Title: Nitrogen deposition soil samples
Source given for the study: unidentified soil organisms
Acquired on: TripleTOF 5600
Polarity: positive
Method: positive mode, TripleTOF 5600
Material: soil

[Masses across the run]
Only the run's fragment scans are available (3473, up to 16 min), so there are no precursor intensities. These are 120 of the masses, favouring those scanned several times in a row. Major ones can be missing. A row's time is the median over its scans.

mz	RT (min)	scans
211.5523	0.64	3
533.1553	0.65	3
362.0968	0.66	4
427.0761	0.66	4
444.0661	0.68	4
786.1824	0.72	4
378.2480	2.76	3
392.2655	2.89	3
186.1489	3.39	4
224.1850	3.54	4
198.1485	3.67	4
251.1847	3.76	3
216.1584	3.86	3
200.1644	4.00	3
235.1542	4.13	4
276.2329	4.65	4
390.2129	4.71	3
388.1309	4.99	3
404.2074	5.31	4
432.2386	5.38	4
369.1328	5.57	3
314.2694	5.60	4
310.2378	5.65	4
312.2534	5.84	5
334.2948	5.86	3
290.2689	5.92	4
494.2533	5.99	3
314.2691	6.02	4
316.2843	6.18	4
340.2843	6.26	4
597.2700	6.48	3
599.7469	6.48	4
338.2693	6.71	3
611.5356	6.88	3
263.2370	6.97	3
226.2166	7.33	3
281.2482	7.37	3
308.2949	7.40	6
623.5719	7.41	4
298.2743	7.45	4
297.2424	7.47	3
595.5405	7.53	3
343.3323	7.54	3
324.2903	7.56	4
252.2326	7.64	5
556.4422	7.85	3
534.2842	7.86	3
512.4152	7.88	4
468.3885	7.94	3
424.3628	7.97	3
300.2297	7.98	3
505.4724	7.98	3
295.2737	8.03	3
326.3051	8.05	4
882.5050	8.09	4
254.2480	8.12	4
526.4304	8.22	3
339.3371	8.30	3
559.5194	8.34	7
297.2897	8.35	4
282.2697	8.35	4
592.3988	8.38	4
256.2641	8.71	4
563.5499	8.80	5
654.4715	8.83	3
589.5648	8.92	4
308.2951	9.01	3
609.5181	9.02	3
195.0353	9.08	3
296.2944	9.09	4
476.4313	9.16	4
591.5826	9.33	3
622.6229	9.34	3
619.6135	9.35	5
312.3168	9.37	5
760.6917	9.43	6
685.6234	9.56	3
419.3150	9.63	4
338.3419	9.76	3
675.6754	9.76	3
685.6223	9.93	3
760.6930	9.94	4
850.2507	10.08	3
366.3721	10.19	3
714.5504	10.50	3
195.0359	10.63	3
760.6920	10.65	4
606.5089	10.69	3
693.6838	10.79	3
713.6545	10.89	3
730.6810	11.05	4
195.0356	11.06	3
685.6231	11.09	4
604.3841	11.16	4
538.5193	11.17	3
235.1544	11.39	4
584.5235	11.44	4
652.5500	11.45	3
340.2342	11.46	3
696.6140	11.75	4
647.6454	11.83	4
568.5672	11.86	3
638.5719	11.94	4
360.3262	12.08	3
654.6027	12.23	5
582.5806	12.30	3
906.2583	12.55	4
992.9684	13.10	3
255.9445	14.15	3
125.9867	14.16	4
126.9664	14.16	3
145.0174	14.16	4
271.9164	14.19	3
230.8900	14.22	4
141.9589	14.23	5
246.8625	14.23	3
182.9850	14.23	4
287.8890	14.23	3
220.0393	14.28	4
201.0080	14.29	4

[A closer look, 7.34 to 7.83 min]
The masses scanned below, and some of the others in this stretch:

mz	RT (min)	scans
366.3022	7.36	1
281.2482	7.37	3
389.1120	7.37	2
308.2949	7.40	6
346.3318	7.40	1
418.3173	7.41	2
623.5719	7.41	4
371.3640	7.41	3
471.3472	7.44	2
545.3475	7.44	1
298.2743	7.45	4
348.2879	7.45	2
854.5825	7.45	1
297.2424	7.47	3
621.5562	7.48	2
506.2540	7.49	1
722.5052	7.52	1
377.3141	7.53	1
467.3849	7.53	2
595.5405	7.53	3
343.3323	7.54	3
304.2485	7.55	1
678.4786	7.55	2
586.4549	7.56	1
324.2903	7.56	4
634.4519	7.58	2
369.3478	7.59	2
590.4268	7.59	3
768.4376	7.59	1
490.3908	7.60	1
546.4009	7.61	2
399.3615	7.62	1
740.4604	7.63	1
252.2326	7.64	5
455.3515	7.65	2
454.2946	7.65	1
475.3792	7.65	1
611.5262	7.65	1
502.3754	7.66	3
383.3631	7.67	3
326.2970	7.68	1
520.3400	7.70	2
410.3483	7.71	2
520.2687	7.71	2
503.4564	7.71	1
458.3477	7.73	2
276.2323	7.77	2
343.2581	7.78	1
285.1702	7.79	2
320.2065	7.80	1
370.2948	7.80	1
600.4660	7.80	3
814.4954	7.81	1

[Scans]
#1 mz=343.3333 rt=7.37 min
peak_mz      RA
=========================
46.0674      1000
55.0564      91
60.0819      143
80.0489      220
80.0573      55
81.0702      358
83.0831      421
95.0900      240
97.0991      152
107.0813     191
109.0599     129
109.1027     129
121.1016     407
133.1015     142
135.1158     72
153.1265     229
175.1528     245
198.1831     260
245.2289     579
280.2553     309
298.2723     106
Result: Fragments with one fitting formula: 133.1015 C10H13+, 121.1016 C9H13+, 107.0813 C3H11N2O2+, 81.0702 C6H9+, 80.0489 C5H6N+, 60.0819 C3H10N+.

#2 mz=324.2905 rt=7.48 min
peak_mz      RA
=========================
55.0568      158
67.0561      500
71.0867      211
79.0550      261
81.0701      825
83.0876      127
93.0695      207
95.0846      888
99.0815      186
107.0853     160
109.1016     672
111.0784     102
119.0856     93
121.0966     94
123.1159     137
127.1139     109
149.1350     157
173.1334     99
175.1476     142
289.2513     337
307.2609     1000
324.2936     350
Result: Ion formula C20H38NO2+; adduct and structure open. (p = 1.00).
Fragment ions:
  324.2936 = precursor
  289.2513 = C20H33O+ (loss of H2O + NH3)
  175.1476 = C13H19+
  173.1334 = C13H17+
  123.1159 = C9H15+
  119.0856 = C9H11+
  109.1016 = C8H13+
  107.0853 = C8H11+
  99.0815 = C6H11O+
  95.0846 = C7H11+
  93.0695 = C7H9+
  81.0701 = C6H9+
  79.0550 = C6H7+

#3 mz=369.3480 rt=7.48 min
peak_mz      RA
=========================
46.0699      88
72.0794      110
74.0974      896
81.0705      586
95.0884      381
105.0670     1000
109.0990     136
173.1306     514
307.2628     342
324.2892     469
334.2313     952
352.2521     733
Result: Tentative composition C22H45N2O2+. A better scan would help confirm this.

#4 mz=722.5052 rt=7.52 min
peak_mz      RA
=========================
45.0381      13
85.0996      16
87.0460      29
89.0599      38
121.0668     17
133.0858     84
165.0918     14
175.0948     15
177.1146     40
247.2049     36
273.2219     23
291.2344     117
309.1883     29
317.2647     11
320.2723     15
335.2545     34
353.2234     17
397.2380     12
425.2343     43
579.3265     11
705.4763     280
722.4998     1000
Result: Ion C37H72NO12+, likely [M+NH4]+ of C37H68O12; structure open. (p = 0.96).
Candidates for C37H68O12 [M+NH4]+, with the chance of each:
  CCCCCCCCCc1ccc(OCCOCCOCCOCCOCCOCCOCCOCCOCCOCCOCCO)cc1, p=42%
  CCCCCCC(C)(C)c1ccc(OCCOCCOCCOCCOCCOCCOCCOCCOCCOCCOCCO)cc1, p=16%
  CCC(C)CCC(CC)c1ccc(OCCOCCOCCOCCOCCOCCOCCOCCOCCOCCOCCO)cc1, p=5%
  other, p=37%
Fragment ions:
  722.4998 = precursor
  705.4763 = C37H69O12+ (loss of NH3)
  397.2380 = C25H33O4+
  273.2219 = C19H29O+
  247.2049 = C17H27O+
  177.1146 = C11H15NO+•
  165.0918 = C10H13O2+
  133.0858 = C6H13O3+
  89.0599 = C4H9O2+

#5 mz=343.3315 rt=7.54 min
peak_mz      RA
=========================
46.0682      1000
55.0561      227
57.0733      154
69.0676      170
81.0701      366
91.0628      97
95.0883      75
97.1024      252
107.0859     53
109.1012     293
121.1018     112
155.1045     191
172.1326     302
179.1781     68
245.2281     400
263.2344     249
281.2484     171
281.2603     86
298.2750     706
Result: Neutral losses: C2H7N to 298.2750. Fragments with one fitting formula: 121.1018 C9H13+, 109.1012 C8H13+, 107.0859 C8H11+, 81.0701 C6H9+.

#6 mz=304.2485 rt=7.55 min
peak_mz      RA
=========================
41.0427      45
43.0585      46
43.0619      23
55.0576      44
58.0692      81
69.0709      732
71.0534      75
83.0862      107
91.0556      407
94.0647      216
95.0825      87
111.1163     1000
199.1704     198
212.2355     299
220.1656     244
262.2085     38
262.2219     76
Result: Ion formula C16H34NO4+; adduct and structure open. (p = 0.99).
Fragment ions:
  199.1704 = C12H23O2+ (loss of C4H11NO2)
  111.1163 = C8H15+ (loss of C8H19NO4)
  83.0862 = C6H11+
  69.0709 = C5H9+

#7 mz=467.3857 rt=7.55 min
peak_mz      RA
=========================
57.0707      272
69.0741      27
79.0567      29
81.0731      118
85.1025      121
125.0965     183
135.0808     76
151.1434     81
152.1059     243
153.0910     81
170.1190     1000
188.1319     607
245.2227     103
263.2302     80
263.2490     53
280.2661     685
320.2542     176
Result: Tentative composition C27H51N2O4+. A better scan would help confirm this.

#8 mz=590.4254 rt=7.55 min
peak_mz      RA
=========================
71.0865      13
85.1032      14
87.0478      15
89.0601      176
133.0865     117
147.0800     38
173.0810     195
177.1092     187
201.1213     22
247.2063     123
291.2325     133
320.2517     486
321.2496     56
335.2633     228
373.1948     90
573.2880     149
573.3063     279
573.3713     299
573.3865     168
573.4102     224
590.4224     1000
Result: [M+NH4]+ of C31H56O9, probably CCCCCCCCCc1ccc(OCCOCCOCCOCCOCCOCCOCCOCCO)cc1.

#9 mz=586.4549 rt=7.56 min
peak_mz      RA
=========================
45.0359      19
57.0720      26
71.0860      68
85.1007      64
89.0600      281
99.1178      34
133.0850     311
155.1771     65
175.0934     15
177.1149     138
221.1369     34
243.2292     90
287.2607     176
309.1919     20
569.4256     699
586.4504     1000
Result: Ion formula C29H64NO10+; adduct and structure open. (p = 0.95).
Fragment ions:
  586.4504 = precursor
  569.4256 = C29H61O10+ (loss of NH3)
  287.2607 = C20H33N+•
  221.1369 = C10H21O5+
  177.1149 = C11H15NO+•
  133.0850 = C6H13O3+
  99.1178 = C7H15+
  89.0600 = C4H9O2+
  85.1007 = C6H13+
  71.0860 = C5H11+

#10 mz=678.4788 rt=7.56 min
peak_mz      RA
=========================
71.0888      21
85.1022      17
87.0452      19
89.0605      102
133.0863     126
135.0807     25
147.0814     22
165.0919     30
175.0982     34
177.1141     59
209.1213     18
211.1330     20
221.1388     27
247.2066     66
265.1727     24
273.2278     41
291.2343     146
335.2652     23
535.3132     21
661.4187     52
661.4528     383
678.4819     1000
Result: Ion C35H68NO11+, likely [M+NH4]+ of C35H64O11; structure open. (p = 0.96).
Candidates for C35H64O11 [M+NH4]+, with the chance of each:
  CCCCCCCCCc1ccc(OCCOCCOCCOCCOCCOCCOCCOCCOCCOCCO)cc1, p=49%
  CCCCCCCCCc1ccccc1OCCOCCOCCOCCOCCOCCOCCOCCOCCOCCO, p=9%
  CCC(C)CCC(CC)c1ccc(OCCOCCOCCOCCOCCOCCOCCOCCOCCOCCO)cc1, p=4%
  CC(C)C(C)CC(C)(C)c1ccc(OCCOCCOCCOCCOCCOCCOCCOCCOCCOCCO)cc1, p=4%
  other, p=34%
Fragment ions:
  678.4819 = precursor
  661.4528 = C35H65O11+ (loss of NH3)
  535.3132 = C26H47O11+ (loss of C9H21N)
  247.2066 = C17H27O+
  221.1388 = C10H21O5+
  211.1330 = C12H19O3+
  177.1141 = C11H15NO+•
  165.0919 = C10H13O2+
  147.0814 = C10H11O+
  135.0807 = C9H11O+
  133.0863 = C6H13O3+
  89.0605 = C4H9O2+
  87.0452 = C4H7O2+
  85.1022 = C6H13+

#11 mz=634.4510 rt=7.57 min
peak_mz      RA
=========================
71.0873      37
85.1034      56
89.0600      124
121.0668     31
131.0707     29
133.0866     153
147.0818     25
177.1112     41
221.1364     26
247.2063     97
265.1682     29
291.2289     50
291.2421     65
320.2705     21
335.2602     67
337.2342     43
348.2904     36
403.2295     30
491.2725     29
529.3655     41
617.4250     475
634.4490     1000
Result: [M+NH4]+ of C33H60O10: Nonoxynol-9, CCCCCCCCCc1ccc(OCCOCCOCCOCCOCCOCCOCCOCCOCCO)cc1, or an isomer much like it. (p = 0.91). Class: Phenol ethers.
Candidates for C33H60O10 [M+NH4]+, with the chance of each:
  Nonoxynol-9, CCCCCCCCCc1ccc(OCCOCCOCCOCCOCCOCCOCCOCCOCCO)cc1, p=49%
  CCC(C)CCC(CC)c1ccc(OCCOCCOCCOCCOCCOCCOCCOCCOCCO)cc1, p=7%
  CCC(C)CC(C)(CC)c1ccc(OCCOCCOCCOCCOCCOCCOCCOCCOCCO)cc1, p=6%
  CCCCCCC(C)(C)c1ccc(OCCOCCOCCOCCOCCOCCOCCOCCOCCO)cc1, p=5%
  other, p=33%
Fragment ions:
  634.4490 = precursor
  617.4250 = C33H61O10+ (loss of NH3)
  348.2904 = C22H38NO2+
  247.2063 = C17H27O+
  177.1112 = C8H17O4+
  133.0866 = C6H13O3+
  131.0707 = C6H11O3+
  89.0600 = C4H9O2+

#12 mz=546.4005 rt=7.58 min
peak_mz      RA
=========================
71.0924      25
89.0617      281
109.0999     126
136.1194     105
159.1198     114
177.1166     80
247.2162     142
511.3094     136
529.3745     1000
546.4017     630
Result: Tentatively CCCCCCCCCc1ccc(OCCOCCOCCOCCOCCOCCOCCO)cc1 or a related isomer (C29H52O8, [M+NH4]+). A better scan would help confirm this. (p = 0.50).
Candidates for C29H52O8 [M+NH4]+, with the chance of each:
  CCCCCCCCCc1ccc(OCCOCCOCCOCCOCCOCCOCCO)cc1, p=33%
  CCCCCCC(C)(C)c1ccc(OCCOCCOCCOCCOCCOCCOCCO)cc1, p=20%
  CCC(C)CCC(CC)c1ccc(OCCOCCOCCOCCOCCOCCOCCO)cc1, p=3%
  other, p=44%
Fragment ions:
  546.4017 = precursor
  529.3745 = C29H53O8+ (loss of NH3)

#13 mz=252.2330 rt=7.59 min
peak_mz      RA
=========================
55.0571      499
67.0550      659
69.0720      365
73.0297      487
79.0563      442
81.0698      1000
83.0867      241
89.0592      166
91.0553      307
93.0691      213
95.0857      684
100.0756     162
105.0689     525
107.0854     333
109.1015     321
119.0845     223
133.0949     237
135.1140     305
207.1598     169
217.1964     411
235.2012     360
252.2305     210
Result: A weak lead: FA 16:2 amide, C16H29NO, [M+H]+. (p = 0.51).
Fragment ions:
  252.2305 = precursor
  217.1964 = C16H25+ (loss of H2O + NH3)
  119.0845 = C9H11+
  109.1015 = C8H13+ (loss of C8H17NO)
  107.0854 = C8H11+ (loss of C8H19NO)
  105.0689 = C8H9+
  100.0756 = C5H10NO+ (loss of C11H20)
  95.0857 = C7H11+ (loss of C9H19NO)
  93.0691 = C7H9+ (loss of C9H21NO)
  91.0553 = C7H7+
  83.0867 = C6H11+ (loss of C10H19NO)
  81.0698 = C6H9+ (loss of C10H21NO)
  67.0550 = C5H7+ (loss of C11H23NO)

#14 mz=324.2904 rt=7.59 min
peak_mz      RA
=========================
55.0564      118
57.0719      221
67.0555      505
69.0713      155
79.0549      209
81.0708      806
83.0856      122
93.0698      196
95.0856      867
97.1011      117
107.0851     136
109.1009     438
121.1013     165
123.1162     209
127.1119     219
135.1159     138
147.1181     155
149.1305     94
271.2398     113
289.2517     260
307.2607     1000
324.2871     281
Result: Ion formula C20H38NO2+; adduct and structure open. (p = 1.00).
Fragment ions:
  324.2871 = precursor
  289.2517 = C20H33O+ (loss of H2O + NH3)
  135.1159 = C10H15+ (loss of C10H23NO2)
  127.1119 = C8H15O+ (loss of C12H23NO)
  123.1162 = C9H15+
  121.1013 = C9H13+
  109.1009 = C8H13+
  107.0851 = C8H11+
  97.1011 = C7H13+
  95.0856 = C7H11+
  93.0698 = C7H9+
  83.0856 = C6H11+
  81.0708 = C6H9+
  79.0549 = C6H7+

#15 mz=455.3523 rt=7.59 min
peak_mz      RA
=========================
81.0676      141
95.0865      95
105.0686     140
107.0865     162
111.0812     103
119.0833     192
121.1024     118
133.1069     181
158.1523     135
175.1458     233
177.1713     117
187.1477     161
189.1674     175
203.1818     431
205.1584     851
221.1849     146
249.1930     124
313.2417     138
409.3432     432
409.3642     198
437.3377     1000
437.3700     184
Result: Ion formula C30H47O3+; adduct and structure open.

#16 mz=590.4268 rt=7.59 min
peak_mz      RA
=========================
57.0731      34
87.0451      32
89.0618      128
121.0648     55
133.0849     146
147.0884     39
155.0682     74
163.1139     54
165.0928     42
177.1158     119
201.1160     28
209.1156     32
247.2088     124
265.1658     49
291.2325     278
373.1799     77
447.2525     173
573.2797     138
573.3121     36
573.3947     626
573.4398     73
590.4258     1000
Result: Tentative composition C31H60NO9+. A better scan would help confirm this.

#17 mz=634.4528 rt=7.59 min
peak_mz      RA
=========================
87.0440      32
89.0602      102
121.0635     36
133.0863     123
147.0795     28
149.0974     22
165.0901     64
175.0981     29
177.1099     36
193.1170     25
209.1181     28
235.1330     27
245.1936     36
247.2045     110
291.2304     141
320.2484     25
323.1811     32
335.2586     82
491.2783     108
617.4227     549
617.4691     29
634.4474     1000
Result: Fragments with one fitting formula: 89.0602 C4H9O2+, 87.0440 C4H7O2+. Often a marker: 89.0602 (polyethylene glycol unit); isomers are possible. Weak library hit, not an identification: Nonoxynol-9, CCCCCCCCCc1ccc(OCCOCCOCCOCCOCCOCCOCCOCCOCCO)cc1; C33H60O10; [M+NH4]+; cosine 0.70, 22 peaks.

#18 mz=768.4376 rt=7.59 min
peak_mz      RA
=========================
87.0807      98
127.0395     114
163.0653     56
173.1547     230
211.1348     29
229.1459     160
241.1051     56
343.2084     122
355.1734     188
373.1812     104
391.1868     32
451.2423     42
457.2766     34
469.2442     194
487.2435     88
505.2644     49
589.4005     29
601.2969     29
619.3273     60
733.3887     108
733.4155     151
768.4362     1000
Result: Ion formula C36H66NO16+; adduct and structure open. (p = 0.99). Class: Peptidomimetics.
Fragment ions:
  768.4362 = precursor
  589.4005 = C34H55NO7+•
  505.2644 = C24H41O11+
  487.2435 = C23H37NO10+•
  373.1812 = C25H25O3+
  355.1734 = C18H27O7+
  229.1459 = C15H19NO+•
  211.1348 = C15H17N+•
  173.1547 = C10H21O2+
  127.0395 = C6H7O3+
  87.0807 = C5H11O+

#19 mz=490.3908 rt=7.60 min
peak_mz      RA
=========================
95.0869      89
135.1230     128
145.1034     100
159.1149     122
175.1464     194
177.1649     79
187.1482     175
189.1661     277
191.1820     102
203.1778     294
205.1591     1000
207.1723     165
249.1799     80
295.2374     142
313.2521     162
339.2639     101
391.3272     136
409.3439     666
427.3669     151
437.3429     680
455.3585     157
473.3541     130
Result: [M+NH4]+ of C30H48O4; probably Maslinic acid, CC1(C)CCC2(C(=O)O)CCC3(C)C(=CCC4C5(C)CC(O)C(O)C(C)(C)C5CCC43C)C2C1 or a near isomer. (p = 0.87). Class: Prenol lipids. A better scan would help confirm this.
Candidates for C30H48O4 [M+NH4]+, with the chance of each:
  Maslinic acid, CC1(C)CCC2(C(=O)O)CCC3(C)C(=CCC4C5(C)CC(O)C(O)C(C)(C)C5CCC43C)C2C1, p=41%
  Corosolic acid, CC1CCC2(C(=O)O)CCC3(C)C(=CCC4C5(C)CC(O)C(O)C(C)(C)C5CCC43C)C2C1C, p=23%
  Hederagenin, CC1(C)CCC2(C(=O)O)CCC3(C)C(=CCC4C5(C)CCC(O)C(C)(CO)C5CCC43C)C2C1, p=6%
  CC1(C)CCC2(C=O)CCC3(C)C(=CCC4C5(C)CC(O)C(O)C(C)(C)C5CCC43C)C2C1O, p=3%
  other, p=27%
Fragment ions:
  437.3429 = C30H45O2+ (loss of 2 H2O + NH3)
  409.3439 = C29H45O+
  313.2521 = C22H33O+ (loss of C8H19NO3)
  205.1591 = C14H21O+
  187.1482 = C14H19+
  177.1649 = C13H21+

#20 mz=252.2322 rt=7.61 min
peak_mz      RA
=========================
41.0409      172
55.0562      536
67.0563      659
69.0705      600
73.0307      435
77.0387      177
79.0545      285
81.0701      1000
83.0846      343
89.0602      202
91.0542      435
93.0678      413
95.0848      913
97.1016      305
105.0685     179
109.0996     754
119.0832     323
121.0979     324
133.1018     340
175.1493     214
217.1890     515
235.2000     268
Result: Tentative composition C16H30NO+. A better scan would help confirm this. Some main peaks are unassigned, so the spectrum may be mixed.

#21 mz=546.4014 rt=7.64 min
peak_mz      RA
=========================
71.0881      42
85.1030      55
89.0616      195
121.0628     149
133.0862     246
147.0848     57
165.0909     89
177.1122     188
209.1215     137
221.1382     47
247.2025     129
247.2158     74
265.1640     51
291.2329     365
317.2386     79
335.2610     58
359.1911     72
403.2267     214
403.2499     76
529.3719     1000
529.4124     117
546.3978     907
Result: Ion C29H56NO8+, likely [M+NH4]+ of C29H52O8; structure open. (p = 0.96). Class: Benzene and substituted derivatives.
Candidates for C29H52O8 [M+NH4]+, with the chance of each:
  CCCCCCC(C)(C)c1ccc(OCCOCCOCCOCCOCCOCCOCCO)cc1, p=31%
  CCCCCCCCCc1ccc(OCCOCCOCCOCCOCCOCCOCCO)cc1, p=15%
  CCC(C)CCC(CC)c1ccc(OCCOCCOCCOCCOCCOCCOCCO)cc1, p=5%
  CC(C)CCCCCCc1ccc(OCCOCCOCCOCCOCCOCCOCCO)cc1, p=4%
  other, p=45%
Fragment ions:
  546.3978 = precursor
  529.3719 = C29H53O8+ (loss of NH3)
  291.2329 = C19H31O2+
  265.1640 = C12H25O6+
  209.1215 = C15H15N+•
  165.0909 = C10H13O2+

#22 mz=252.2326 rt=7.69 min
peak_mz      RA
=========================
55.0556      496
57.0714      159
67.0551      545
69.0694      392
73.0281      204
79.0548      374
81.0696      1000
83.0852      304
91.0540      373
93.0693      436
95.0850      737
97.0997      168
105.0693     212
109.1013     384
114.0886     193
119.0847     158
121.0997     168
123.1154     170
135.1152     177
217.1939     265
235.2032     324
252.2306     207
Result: A weak lead: FA 16:2 amide, C16H29NO, [M+H]+. (p = 0.53).
Fragment ions:
  252.2306 = precursor
  217.1939 = C16H25+ (loss of H2O + NH3)
  119.0847 = C9H11+
  109.1013 = C8H13+ (loss of C8H17NO)
  105.0693 = C8H9+
  95.0850 = C7H11+ (loss of C9H19NO)
  93.0693 = C7H9+ (loss of C9H21NO)
  91.0540 = C7H7+
  83.0852 = C6H11+ (loss of C10H19NO)
  81.0696 = C6H9+ (loss of C10H21NO)
  79.0548 = C6H7+ (loss of C10H23NO)
  69.0694 = C5H9+ (loss of C11H21NO)
  67.0551 = C5H7+ (loss of C11H23NO)

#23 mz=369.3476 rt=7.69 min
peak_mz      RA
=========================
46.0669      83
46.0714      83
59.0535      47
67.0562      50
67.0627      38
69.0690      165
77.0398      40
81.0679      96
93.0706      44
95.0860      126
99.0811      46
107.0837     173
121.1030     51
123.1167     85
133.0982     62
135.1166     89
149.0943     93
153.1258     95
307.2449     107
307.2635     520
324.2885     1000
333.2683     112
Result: Ion formula C22H45N2O2+; adduct and structure open. A better scan would help confirm this. (p = 0.95).
Fragment ions:
  324.2885 = C20H38NO2+ (loss of C2H7N)
  135.1166 = C10H15+
  133.0982 = C5H13N2O2+
  123.1167 = C9H15+
  99.0811 = C6H11O+
  95.0860 = C7H11+
  93.0706 = C7H9+
  69.0690 = C5H9+

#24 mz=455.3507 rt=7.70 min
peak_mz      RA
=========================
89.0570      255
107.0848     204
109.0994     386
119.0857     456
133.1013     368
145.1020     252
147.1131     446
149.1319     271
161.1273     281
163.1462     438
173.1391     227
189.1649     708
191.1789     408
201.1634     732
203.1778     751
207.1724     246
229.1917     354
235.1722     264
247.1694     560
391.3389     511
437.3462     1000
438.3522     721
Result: Elutes with scan 19, and together they fit one molecule, C30H48O4, as [M+NH4]+ there and [M+H-H2O]+ here. The ion is then C30H47O3+.

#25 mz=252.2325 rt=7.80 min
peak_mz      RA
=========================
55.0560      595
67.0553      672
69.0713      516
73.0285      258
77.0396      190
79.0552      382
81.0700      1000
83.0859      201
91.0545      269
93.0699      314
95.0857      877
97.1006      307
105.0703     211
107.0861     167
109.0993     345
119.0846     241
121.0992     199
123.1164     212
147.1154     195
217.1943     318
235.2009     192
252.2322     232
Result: Ion formula C16H30NO+; adduct and structure open. (p = 1.00).
Fragment ions:
  252.2322 = precursor
  217.1943 = C16H25+ (loss of H2O + NH3)
  123.1164 = C9H15+ (loss of C7H15NO)
  119.0846 = C9H11+
  107.0861 = C8H11+ (loss of C8H19NO)
  105.0703 = C8H9+
  97.1006 = C7H13+ (loss of C9H17NO)
  95.0857 = C7H11+ (loss of C9H19NO)
  93.0699 = C7H9+ (loss of C9H21NO)
  91.0545 = C7H7+
  83.0859 = C6H11+ (loss of C10H19NO)
  81.0700 = C6H9+ (loss of C10H21NO)
  79.0552 = C6H7+ (loss of C10H23NO)
  77.0396 = C6H5+
  67.0553 = C5H7+ (loss of C11H23NO)

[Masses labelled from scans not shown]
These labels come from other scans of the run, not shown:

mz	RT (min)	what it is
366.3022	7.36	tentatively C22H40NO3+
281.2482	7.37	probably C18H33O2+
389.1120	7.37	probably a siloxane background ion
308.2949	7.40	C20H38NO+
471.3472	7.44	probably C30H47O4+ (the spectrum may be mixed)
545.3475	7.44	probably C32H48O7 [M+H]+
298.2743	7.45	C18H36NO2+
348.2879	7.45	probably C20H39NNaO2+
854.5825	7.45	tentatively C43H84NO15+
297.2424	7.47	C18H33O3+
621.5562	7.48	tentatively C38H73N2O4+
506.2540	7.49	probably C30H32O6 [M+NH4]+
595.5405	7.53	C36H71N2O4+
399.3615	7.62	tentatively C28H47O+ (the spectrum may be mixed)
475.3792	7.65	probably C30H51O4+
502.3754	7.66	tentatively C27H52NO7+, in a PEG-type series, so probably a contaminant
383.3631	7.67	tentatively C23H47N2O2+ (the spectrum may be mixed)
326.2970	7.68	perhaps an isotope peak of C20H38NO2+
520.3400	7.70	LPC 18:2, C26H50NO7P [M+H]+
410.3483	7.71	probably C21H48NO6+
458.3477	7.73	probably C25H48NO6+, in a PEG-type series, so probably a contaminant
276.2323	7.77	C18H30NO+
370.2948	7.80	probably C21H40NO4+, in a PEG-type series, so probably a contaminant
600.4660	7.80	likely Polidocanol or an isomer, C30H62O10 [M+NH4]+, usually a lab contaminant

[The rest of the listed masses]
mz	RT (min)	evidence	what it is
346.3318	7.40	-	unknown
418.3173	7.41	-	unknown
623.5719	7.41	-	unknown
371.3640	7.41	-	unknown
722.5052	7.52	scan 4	probably C37H68O12 [M+NH4]+
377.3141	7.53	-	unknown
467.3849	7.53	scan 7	tentatively C27H51N2O4+
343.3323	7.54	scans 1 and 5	unknown
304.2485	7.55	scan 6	C16H34NO4+
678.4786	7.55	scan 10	probably C35H64O11 [M+NH4]+, in a PEG-type series, so probably a contaminant
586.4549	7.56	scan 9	C29H64NO10+
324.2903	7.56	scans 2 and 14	C20H38NO2+
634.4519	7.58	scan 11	Nonoxynol-9 or an isomer, C33H60O10 [M+NH4]+, usually a lab contaminant
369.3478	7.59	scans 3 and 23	tentatively C22H45N2O2+
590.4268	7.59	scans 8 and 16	likely CCCCCCCCCc1ccc(OCCOCCOCCOCCOCCOCCOCCOCCO)cc1, C31H56O9 [M+NH4]+, usually a lab contaminant
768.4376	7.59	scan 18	C36H66NO16+
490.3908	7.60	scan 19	likely Maslinic acid or an isomer, C30H48O4 [M+NH4]+
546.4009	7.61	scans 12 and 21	tentatively CCCCCCCCCc1ccc(OCCOCCOCCOCCOCCOCCOCCO)cc1 or an isomer, C29H52O8 [M+NH4]+, usually a lab contaminant
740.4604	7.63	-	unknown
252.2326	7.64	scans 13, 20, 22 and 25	tentatively FA 16:2 amide, C16H29NO [M+H]+
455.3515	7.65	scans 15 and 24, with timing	probably [M+H-H2O]+ of the molecule that gives 490.3908 (likely Maslinic acid or an isomer)
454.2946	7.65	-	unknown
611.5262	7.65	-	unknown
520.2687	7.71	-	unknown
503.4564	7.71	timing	probably [2M+H]+ of the molecule that gives 252.2326 (tentatively FA 16:2 amide)
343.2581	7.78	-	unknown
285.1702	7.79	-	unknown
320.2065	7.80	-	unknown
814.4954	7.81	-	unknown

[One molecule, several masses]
- At 7.60 min, 2 masses probably come from one molecule, likely Maslinic acid or an isomer (C30H48O4): 490.3908 [M+NH4]+ and 455.3515 [M+H-H2O]+.
- At 7.64 min, 2 masses probably come from one molecule, tentatively FA 16:2 amide (C16H29NO): 252.2326 [M+H]+ and 503.4564 [2M+H]+.